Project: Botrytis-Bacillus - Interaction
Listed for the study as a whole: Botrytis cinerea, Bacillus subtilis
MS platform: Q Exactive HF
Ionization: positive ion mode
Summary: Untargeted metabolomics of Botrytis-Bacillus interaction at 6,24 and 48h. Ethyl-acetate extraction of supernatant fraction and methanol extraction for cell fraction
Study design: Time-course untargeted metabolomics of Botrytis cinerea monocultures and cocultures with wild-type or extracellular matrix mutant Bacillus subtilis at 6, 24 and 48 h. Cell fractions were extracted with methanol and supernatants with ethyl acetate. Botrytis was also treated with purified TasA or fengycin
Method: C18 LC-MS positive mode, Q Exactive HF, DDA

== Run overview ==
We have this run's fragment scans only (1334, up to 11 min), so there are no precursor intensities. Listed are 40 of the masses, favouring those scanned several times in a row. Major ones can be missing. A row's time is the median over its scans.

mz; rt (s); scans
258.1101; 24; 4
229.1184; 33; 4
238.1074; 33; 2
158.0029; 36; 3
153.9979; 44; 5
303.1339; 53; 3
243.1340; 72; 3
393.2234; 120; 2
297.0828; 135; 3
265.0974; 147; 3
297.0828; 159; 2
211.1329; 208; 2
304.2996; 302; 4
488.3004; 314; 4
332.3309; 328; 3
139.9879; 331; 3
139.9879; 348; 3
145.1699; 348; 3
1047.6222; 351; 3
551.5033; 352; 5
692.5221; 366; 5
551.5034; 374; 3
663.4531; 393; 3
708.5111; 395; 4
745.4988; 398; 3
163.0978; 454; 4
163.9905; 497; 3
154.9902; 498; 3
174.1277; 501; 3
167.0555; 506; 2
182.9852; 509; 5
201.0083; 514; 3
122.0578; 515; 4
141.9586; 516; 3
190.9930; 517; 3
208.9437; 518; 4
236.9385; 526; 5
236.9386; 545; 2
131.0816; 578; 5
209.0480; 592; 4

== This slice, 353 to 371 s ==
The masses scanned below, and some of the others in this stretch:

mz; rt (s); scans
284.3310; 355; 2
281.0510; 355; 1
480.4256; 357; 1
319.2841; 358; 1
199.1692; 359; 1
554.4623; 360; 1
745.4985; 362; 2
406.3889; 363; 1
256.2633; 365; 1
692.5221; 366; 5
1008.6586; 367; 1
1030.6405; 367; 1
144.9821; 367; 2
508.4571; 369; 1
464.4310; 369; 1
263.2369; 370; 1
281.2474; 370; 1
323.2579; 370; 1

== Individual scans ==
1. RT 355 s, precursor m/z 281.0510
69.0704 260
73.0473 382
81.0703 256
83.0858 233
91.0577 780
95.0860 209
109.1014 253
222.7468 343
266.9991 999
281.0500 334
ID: Reads as siloxane background ion. (p = 0.95)

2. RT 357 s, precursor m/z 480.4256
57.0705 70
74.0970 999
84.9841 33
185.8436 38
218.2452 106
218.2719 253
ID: Ion formula probably C26H58NO6+. A better scan would help confirm this. (p = 0.85).
Assigned peaks: 57.0705 C4H9+

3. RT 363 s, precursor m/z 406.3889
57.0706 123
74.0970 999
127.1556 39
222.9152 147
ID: Ion formula probably C23H52NO4+. (p = 0.64).
Assigned peaks: 74.0970 C4H12N+ | 57.0706 C4H9+

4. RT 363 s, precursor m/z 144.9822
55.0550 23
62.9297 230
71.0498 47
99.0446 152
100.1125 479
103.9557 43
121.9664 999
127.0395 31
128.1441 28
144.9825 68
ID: Reads as inorganic or metal-containing ion. A better scan would help confirm this. (p = 0.78)

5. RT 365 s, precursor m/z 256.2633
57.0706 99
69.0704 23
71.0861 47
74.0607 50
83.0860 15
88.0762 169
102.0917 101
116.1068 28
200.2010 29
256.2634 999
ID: [M+H]+ of C16H33NO; probably Palmitamide, CCCCCCCCCCCCCCCC(N)=O or a near isomer. (p = 0.88). Class: Fatty Acyls.
Assigned peaks: 256.2634 C16H34NO+ (precursor) | 200.2010 C12H26NO+ (C4H8 lost) | 116.1068 C6H14NO+ | 102.0917 C5H12NO+ | 88.0762 C4H10NO+ | 83.0860 C6H11+ | 74.0607 C3H8NO+ | 71.0861 C5H11+ | 69.0704 C5H9+ | 57.0706 C4H9+

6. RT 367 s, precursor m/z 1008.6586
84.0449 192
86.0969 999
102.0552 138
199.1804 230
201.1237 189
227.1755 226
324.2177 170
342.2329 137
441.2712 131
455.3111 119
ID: Likely formula C51H89N7O13 ([M+H]+, ion C51H90N7O13+). (p = 0.99). Class: Peptidomimetics.
Assigned peaks: 324.2177 C18H30NO4+ | 227.1755 C12H23N2O2+ | 201.1237 C9H17N2O3+ | 199.1804 C11H23N2O+ | 102.0552 C4H8NO2+ | 86.0969 C5H12N+ | 84.0449 C4H6NO+

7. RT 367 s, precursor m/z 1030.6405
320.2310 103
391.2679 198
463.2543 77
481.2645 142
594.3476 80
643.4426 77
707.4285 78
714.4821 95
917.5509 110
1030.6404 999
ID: Elutes with scan 6, and together they fit one molecule, C51H89N7O13, as [M+H]+ there and [M+Na]+ here. That would make the ion C51H89N7NaO13+.
Assigned peaks: 1030.6404 C51H89N7NaO13+ (precursor) | 917.5509 C48H77N4O13+ | 320.2310 C16H31N3NaO2+
Candidates for C51H89N7O13 [M+Na]+, with the chance of each: Surfactin A, CC(C)CCCCCCCC1CC(=O)NC(CCC(=O)O)C(=O)NC(CC(C)C)C(=O)NC(CC(C)C)C(=O)NC(C(C)C)C(=O)NC(CC(=O)O)C(=O)NC(CC(C)C)C(=O)NC(CC(C)C)C(=O)O1 (0.17) | CCC(C)C1NC(=O)C(CC(C)C)NC(=O)C(CC(=O)O)NC(=O)C(C(C)C)NC(=O)C(CC(C)C)NC(=O)C(CC(C)C)NC(=O)C(CCC(=O)O)NC(=O)CC(CCCCCCCC(C)C)OC1=O (0.08) | CCC(C)CCCCCCC1CC(=O)NC(CCC(=O)O)C(=O)NC(CC(C)C)C(=O)NC(CC(C)C)C(=O)NC(C(C)C)C(=O)NC(CC(=O)O)C(=O)NC(CC(C)C)C(=O)NC(CC(C)C)C(=O)O1 (0.08) | CCC(C)CCCCCCC1CC(=O)NC(CCC(=O)O)C(=O)NC(CC(C)C)C(=O)NC(CC(C)C)C(=O)NC(C(C)C)C(=O)NC(CC(=O)O)C(=O)NC(CC(C)C)C(=O)NC(C(C)CC)C(=O)O1 (0.06) | Gageostatin C, CCC(C)CC(C)CCCC=CC(=O)NC(CCC(=O)O)C(=O)NC(CC(C)C)C(=O)NC(CC(C)C)C(=O)NC(C(=O)NC(CC(=O)O)C(=O)NC(CC(C)C)C(=O)NC(CC(C)C)C(=O)O)C(C)C (0.03) | other (0.58)

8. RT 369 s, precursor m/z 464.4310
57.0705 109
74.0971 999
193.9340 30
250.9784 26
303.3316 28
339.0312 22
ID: Low-mass fragments fit 74.0971 C4H12N+, 57.0705 C4H9+.

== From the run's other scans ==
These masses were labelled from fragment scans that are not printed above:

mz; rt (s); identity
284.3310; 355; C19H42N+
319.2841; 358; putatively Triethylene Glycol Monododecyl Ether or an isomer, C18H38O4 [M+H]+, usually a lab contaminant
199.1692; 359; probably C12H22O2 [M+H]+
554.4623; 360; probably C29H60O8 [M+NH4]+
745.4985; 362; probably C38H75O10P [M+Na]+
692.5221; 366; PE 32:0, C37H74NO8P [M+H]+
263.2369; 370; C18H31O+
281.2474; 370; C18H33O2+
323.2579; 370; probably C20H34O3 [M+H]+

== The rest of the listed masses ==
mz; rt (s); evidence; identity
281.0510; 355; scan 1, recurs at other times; probably a siloxane background ion (perhaps background, or a peak's tail)
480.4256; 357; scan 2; tentatively C26H58NO6+
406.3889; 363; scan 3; tentatively C23H52NO4+
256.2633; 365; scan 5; likely Palmitamide or an isomer, C16H33NO [M+H]+, usually a lab contaminant
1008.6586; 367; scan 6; probably C51H89N7O13 [M+H]+
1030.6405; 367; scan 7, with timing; probably [M+Na]+ of the molecule that gives 1008.6586 (C51H89N7O13)
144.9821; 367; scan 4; probably an inorganic or metal-containing ion
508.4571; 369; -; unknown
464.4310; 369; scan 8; unknown

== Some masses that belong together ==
- At 367 s, 2 masses probably come from one molecule, C51H89N7O13: 1008.6586 [M+H]+ and 1030.6405 [M+Na]+.